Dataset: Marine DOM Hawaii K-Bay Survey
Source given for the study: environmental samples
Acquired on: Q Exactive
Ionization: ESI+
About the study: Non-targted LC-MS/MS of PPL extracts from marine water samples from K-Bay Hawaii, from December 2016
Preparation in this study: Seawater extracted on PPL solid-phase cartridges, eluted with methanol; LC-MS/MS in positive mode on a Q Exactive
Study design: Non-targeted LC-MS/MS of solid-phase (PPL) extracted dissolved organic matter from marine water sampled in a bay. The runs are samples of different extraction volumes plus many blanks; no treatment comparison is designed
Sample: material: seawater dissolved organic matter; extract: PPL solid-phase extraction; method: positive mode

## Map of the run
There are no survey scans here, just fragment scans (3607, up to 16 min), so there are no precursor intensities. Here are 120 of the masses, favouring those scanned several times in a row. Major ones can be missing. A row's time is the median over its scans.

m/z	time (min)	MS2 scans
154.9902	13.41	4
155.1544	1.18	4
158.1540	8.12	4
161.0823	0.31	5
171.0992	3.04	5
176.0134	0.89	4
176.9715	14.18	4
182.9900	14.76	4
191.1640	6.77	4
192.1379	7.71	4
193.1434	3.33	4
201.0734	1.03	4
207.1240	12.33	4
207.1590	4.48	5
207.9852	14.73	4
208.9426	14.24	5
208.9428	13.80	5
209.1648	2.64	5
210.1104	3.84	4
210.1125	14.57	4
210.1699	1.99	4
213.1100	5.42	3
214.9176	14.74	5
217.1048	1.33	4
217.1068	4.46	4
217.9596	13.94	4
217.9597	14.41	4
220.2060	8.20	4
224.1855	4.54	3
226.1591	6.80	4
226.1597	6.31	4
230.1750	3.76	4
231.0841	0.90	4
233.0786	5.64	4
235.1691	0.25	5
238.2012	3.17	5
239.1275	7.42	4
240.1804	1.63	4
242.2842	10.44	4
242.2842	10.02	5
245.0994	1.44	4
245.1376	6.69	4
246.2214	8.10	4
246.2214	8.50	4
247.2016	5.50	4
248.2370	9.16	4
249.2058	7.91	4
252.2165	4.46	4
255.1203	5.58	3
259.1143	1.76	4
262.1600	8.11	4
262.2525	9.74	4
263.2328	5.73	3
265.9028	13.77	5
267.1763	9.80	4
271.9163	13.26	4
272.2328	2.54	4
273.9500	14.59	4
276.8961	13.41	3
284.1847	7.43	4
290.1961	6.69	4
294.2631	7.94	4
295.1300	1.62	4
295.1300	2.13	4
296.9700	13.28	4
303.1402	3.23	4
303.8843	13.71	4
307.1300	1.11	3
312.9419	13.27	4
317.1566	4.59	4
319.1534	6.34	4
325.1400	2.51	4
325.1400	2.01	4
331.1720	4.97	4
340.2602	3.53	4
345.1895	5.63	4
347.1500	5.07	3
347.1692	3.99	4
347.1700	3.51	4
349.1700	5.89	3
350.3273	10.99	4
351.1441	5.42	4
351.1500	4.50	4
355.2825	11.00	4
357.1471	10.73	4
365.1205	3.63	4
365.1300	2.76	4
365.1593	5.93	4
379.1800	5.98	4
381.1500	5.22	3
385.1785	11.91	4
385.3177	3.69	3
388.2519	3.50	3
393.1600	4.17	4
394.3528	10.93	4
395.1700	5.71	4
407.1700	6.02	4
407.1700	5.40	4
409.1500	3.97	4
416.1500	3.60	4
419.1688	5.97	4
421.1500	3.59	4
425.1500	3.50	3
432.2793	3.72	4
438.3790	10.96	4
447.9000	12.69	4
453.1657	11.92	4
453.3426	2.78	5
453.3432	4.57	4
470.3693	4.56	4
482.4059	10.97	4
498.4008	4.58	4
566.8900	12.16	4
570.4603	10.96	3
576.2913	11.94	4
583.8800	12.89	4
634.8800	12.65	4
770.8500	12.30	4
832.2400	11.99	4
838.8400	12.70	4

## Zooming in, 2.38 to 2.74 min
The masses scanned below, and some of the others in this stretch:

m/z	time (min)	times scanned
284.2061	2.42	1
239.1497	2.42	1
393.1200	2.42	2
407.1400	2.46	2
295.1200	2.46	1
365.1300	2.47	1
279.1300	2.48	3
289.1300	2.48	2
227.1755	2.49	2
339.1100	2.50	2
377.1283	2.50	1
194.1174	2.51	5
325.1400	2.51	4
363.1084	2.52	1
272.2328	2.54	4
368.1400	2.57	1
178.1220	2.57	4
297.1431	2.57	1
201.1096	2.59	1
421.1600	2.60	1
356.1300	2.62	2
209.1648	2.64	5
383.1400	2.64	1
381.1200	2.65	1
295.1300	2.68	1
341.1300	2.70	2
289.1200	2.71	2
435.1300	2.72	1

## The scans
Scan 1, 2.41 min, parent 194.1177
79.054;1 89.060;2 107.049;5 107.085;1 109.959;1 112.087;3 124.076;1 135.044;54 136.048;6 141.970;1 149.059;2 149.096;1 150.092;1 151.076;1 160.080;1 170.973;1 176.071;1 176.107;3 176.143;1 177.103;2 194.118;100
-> The ion is C11H16NO2+.
Assigned peaks:
- 194.118 C11H16NO2+ precursor
- 176.107 C11H14NO+ (loss of H2O)
- 135.044 C8H7O2+ (loss of C3H9N)
- 107.049 C7H7O+ (loss of C4H9NO)

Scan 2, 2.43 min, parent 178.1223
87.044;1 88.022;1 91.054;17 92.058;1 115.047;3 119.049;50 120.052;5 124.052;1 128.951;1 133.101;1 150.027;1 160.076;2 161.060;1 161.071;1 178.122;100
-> The ion is C11H16NO+. A better scan would help confirm this.
Assigned peaks:
- 178.122 C11H16NO+ precursor
- 119.049 C8H7O+ (loss of C3H9N)
- 91.054 C7H7+ (loss of C4H9NO)
Possible structures for C11H16NO [M]+ (probability):
- trimethyl(phenacyl)azanium, C[N+](C)(C)CC(=O)c1ccccc1 (0.13)
- (2-formylphenyl)methyl-trimethylazanium, C[N+](C)(C)Cc1ccccc1C=O (0.05)
- none of these (0.82)

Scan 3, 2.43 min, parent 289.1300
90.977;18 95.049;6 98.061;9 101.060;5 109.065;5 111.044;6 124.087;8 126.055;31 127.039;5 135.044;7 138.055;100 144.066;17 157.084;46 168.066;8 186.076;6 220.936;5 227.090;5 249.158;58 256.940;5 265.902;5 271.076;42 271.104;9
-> Small ions: 144.066 C6H10NO3+, 109.065 C7H9O+, 98.061 C5H8NO+.

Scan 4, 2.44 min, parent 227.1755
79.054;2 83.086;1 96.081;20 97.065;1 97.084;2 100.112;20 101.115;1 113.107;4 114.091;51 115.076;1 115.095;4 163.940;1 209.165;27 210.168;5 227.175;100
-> The ion is C12H23N2O2+.
Assigned peaks:
- 227.175 C12H23N2O2+ precursor
- 209.165 C12H21N2O+ (loss of H2O)
- 114.091 C6H12NO+
- 113.107 C6H13N2+
- 100.112 C6H14N+
- 96.081 C6H10N+

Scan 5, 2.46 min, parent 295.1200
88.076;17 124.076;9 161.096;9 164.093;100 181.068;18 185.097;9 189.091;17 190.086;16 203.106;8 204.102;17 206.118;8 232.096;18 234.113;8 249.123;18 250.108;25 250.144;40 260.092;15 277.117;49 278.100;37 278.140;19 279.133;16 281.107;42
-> Small ions: 88.076 C4H10NO+.

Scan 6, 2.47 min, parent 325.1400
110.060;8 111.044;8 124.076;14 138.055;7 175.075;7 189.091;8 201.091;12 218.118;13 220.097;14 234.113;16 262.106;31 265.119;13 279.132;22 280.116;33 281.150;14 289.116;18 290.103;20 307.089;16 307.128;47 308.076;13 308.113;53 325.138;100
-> Likely formula C15H20N2O6 ([M+H]+, ion C15H21N2O6+).
Assigned peaks:
- 325.138 C15H21N2O6+ precursor
- 308.113 C15H18NO6+ (loss of NH3)
- 307.128 C15H19N2O5+ (loss of H2O)
- 290.103 C15H16NO5+ (loss of H2O + NH3)
- 281.150 C14H21N2O4+ (loss of CO2)
- 265.119 C13H17N2O4+ (loss of C2H4O2)
- 262.106 C14H16NO4+ (loss of CH5NO2)
- 234.113 C13H16NO3+ (loss of C2H5NO3)
- 220.097 C12H14NO3+
- 218.118 C13H16NO2+
- 201.091 C13H13O2+
- 189.091 C12H13O2+
- 175.075 C11H11O2+
- 138.055 C7H8NO2+
- 124.076 C7H10NO+
- 111.044 C6H7O2+
- 110.060 C6H8NO+

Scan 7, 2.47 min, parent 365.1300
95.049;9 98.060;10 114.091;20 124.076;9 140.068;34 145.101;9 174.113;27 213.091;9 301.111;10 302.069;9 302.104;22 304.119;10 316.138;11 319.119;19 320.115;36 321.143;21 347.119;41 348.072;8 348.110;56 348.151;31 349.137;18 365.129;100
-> Precursor loses H2O to 347.119. Small ions: 145.101 C11H13+.

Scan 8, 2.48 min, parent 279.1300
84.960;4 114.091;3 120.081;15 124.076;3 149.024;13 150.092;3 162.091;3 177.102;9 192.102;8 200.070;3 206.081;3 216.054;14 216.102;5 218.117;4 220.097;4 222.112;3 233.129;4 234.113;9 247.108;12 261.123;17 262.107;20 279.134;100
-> Small ions: 120.081 C8H10N+. Commonly read as 120.081 (phenylalanine immonium), though other structures fit.

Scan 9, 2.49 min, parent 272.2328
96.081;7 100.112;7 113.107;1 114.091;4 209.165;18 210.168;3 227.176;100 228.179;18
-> Ranked ion formulas (unconfirmed): C14H30N3O2+ 0.52. Top candidate: [M+H]+ of C14H29N3O2. If C14H30N3O2+: fragments: 227.176 C12H23N2O2+, 209.165 C12H21N2O+, 114.091 C6H12NO+, 100.112 C6H14N+, 96.081 C6H10N+. Precursor loses C2H7N to 227.176.

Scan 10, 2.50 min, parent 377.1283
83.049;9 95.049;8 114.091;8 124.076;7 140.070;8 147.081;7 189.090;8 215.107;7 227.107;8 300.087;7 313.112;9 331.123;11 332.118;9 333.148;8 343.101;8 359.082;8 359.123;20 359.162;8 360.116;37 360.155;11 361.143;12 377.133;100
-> Precursor loses CH2O2 to 331.123, CH2O2 + H2O to 313.112.

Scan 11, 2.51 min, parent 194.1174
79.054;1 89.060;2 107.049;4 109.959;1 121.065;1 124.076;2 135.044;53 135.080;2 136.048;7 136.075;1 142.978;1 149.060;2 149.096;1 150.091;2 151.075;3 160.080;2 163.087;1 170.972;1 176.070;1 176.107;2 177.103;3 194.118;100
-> The ion is C11H16NO2+.
Assigned peaks:
- 194.118 C11H16NO2+ precursor
- 151.075 C9H11O2+ (loss of C2H5N)
- 135.044 C8H7O2+ (loss of C3H9N)
- 107.049 C7H7O+ (loss of C4H9NO)

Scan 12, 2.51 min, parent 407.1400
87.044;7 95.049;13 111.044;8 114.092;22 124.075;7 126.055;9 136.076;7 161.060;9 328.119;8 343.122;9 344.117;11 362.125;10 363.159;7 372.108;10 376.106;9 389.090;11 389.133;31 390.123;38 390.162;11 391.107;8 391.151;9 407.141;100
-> Small ions: 114.092 C6H12NO+, 87.044 C4H7O2+.

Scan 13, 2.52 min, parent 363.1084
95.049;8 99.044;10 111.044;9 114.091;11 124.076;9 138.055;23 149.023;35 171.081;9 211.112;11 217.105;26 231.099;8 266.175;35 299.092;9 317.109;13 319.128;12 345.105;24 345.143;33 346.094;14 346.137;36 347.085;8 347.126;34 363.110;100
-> Precursor loses CH2O2 + H2O to 299.092. Small ions: 111.044 C6H7O2+.

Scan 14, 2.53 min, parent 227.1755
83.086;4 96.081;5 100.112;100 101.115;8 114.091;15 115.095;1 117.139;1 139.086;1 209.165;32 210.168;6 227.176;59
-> The ion is C12H23N2O2+.
Assigned peaks:
- 227.176 C12H23N2O2+ precursor
- 209.165 C12H21N2O+ (loss of H2O)
- 114.091 C6H12NO+
- 100.112 C6H14N+
- 96.081 C6H10N+
- 83.086 C6H11+

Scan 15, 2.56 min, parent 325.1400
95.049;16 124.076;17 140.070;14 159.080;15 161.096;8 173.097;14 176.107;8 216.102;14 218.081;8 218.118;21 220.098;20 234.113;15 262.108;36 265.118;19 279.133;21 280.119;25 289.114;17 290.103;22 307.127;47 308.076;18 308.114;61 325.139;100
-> Likely formula C15H20N2O6 ([M+H]+, ion C15H21N2O6+).
Assigned peaks:
- 325.139 C15H21N2O6+ precursor
- 308.114 C15H18NO6+ (loss of NH3)
- 307.127 C15H19N2O5+ (loss of H2O)
- 290.103 C15H16NO5+ (loss of H2O + NH3)
- 280.119 C14H18NO5+ (loss of CH3NO)
- 279.133 C14H19N2O4+ (loss of CH2O2)
- 265.118 C13H17N2O4+ (loss of C2H4O2)
- 262.108 C14H16NO4+ (loss of CH5NO2)
- 234.113 C13H16NO3+ (loss of C2H5NO3)
- 220.098 C12H14NO3+
- 218.118 C13H16NO2+
- 218.081 C12H12NO3+
- 216.102 C13H14NO2+
- 176.107 C11H14NO+
- 173.097 C12H13O+
- 161.096 C11H13O+
- 159.080 C11H11O+
- 140.070 C7H10NO2+
- 124.076 C7H10NO+
- 95.049 C6H7O+

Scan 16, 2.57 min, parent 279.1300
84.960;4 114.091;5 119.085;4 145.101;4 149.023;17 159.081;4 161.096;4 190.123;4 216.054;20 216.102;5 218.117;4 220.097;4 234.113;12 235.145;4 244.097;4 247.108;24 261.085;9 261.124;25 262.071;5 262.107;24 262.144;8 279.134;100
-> Small ions: 119.085 C9H11+.

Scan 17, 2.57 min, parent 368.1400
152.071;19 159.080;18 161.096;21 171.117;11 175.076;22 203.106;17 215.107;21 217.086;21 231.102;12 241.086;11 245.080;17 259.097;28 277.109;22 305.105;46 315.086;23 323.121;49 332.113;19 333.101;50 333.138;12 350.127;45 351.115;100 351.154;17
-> Precursor loses NH3 to 351.115. Small ions: 171.117 C13H15+, 152.071 C8H10NO2+.

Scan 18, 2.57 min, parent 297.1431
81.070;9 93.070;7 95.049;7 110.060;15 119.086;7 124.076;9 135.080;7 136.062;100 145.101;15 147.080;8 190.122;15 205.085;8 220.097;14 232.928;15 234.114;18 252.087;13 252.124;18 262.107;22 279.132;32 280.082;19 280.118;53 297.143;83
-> Tentative composition C14H21N2O5+. This ion alone may not settle the call.
Assigned peaks:
- 297.143 C14H21N2O5+ precursor
- 280.118 C14H18NO5+ (loss of NH3)
- 262.107 C14H16NO4+ (loss of H2O + NH3)
- 252.124 C13H18NO4+ (loss of CH3NO)
- 252.087 C12H14NO5+ (loss of C2H7N)
- 234.114 C13H16NO3+ (loss of CH5NO2)
- 220.097 C12H14NO3+ (loss of C2H7NO2)
- 205.085 C12H13O3+ (loss of C2H8N2O2)
- 190.122 C12H16NO+
- 147.080 C10H11O+
- 145.101 C11H13+
- 135.080 C9H11O+
- 124.076 C7H10NO+
- 119.086 C9H11+
- 110.060 C6H8NO+
- 95.049 C6H7O+
- 93.070 C7H9+
- 81.070 C6H9+

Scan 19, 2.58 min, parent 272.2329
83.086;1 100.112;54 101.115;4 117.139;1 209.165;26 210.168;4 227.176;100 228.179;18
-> Ranked ion formulas (unconfirmed): C14H30N3O2+ 0.53. Top candidate: [M+H]+ of C14H29N3O2. If C14H30N3O2+: fragment formulas: 227.176 C12H23N2O2+, 209.165 C12H21N2O+, 100.112 C6H14N+. Precursor loses C2H7N to 227.176.

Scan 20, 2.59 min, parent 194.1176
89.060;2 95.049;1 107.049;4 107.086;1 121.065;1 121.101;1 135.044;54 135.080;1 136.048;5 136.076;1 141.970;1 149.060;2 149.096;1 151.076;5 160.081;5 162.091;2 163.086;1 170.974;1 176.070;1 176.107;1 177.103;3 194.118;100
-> The ion is C11H16NO2+.
Assigned peaks:
- 194.118 C11H16NO2+ precursor
- 162.091 C10H12NO+ (loss of CH4O)
- 151.076 C9H11O2+ (loss of C2H5N)
- 135.044 C8H7O2+ (loss of C3H9N)
- 107.049 C7H7O+ (loss of C4H9NO)

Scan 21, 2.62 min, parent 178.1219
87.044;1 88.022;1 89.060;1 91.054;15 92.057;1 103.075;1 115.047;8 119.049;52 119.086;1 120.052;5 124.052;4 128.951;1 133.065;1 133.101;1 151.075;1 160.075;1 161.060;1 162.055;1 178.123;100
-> The ion is C11H16NO+. A better scan would help confirm this.
Assigned peaks:
- 178.123 C11H16NO+ precursor
- 119.049 C8H7O+ (loss of C3H9N)
- 91.054 C7H7+ (loss of C4H9NO)

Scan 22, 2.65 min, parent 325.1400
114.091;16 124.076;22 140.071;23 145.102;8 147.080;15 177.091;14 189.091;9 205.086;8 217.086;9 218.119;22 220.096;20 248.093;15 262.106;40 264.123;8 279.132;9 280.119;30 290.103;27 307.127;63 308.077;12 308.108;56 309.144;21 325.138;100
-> Likely formula C15H20N2O6 ([M+H]+, ion C15H21N2O6+).
Assigned peaks:
- 325.138 C15H21N2O6+ precursor
- 307.127 C15H19N2O5+ (loss of H2O)
- 290.103 C15H16NO5+ (loss of H2O + NH3)
- 280.119 C14H18NO5+ (loss of CH3NO)
- 264.123 C14H18NO4+ (loss of CH3NO2)
- 248.093 C13H14NO4+ (loss of C2H7NO2)
- 220.096 C12H14NO3+
- 218.119 C13H16NO2+
- 217.086 C13H13O3+
- 205.086 C12H13O3+
- 189.091 C12H13O2+
- 177.091 C11H13O2+
- 147.080 C10H11O+
- 145.102 C11H13+
- 140.071 C7H10NO2+
- 124.076 C7H10NO+
- 114.091 C6H12NO+

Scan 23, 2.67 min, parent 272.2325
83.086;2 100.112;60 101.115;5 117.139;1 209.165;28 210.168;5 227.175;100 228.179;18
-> Ranked ion formulas (unconfirmed): C14H30N3O2+ 0.52. Top candidate: [M+H]+ of C14H29N3O2. If C14H30N3O2+: fragment formulas: 227.175 C12H23N2O2+, 209.165 C12H21N2O+, 100.112 C6H14N+. Precursor loses C2H7N to 227.175.

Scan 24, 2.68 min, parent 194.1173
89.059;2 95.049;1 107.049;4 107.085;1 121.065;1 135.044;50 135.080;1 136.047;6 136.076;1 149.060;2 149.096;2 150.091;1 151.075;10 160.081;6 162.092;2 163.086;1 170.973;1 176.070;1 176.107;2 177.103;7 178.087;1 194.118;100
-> The ion is C11H16NO2+.
Assigned peaks:
- 194.118 C11H16NO2+ precursor
- 162.092 C10H12NO+ (loss of CH4O)
- 151.075 C9H11O2+ (loss of C2H5N)
- 135.044 C8H7O2+ (loss of C3H9N)
- 107.049 C7H7O+ (loss of C4H9NO)

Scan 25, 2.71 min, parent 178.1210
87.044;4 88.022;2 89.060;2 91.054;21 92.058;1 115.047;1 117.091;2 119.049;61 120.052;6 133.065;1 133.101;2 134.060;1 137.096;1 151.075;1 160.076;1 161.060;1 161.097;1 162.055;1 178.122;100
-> The ion is C11H16NO+.
Assigned peaks:
- 178.122 C11H16NO+ precursor
- 119.049 C8H7O+ (loss of C3H9N)
- 91.054 C7H7+ (loss of C4H9NO)

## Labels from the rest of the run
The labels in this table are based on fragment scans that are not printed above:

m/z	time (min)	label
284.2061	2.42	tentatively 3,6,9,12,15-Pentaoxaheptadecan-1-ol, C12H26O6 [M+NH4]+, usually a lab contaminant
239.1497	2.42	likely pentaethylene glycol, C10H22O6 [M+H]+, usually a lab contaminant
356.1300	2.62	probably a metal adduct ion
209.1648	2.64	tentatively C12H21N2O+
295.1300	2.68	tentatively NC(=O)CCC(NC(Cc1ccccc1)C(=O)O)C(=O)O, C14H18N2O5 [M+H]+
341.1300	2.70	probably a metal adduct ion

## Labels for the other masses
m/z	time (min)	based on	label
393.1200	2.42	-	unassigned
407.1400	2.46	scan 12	unassigned
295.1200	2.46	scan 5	unassigned
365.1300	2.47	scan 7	unassigned
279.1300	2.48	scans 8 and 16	unassigned
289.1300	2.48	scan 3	unassigned
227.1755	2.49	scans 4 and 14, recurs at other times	C12H23N2O2+ (perhaps background, or a peak's tail)
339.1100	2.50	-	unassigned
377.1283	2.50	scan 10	unassigned
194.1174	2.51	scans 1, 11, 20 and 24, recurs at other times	C11H16NO2+ (perhaps background, or a peak's tail)
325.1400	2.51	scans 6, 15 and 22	probably C15H20N2O6 [M+H]+
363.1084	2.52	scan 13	unassigned
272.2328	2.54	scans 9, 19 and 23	unassigned
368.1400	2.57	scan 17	unassigned
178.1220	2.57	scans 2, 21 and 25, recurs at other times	probably C11H16NO+ (perhaps background, or a peak's tail)
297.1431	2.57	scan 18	tentatively C14H21N2O5+
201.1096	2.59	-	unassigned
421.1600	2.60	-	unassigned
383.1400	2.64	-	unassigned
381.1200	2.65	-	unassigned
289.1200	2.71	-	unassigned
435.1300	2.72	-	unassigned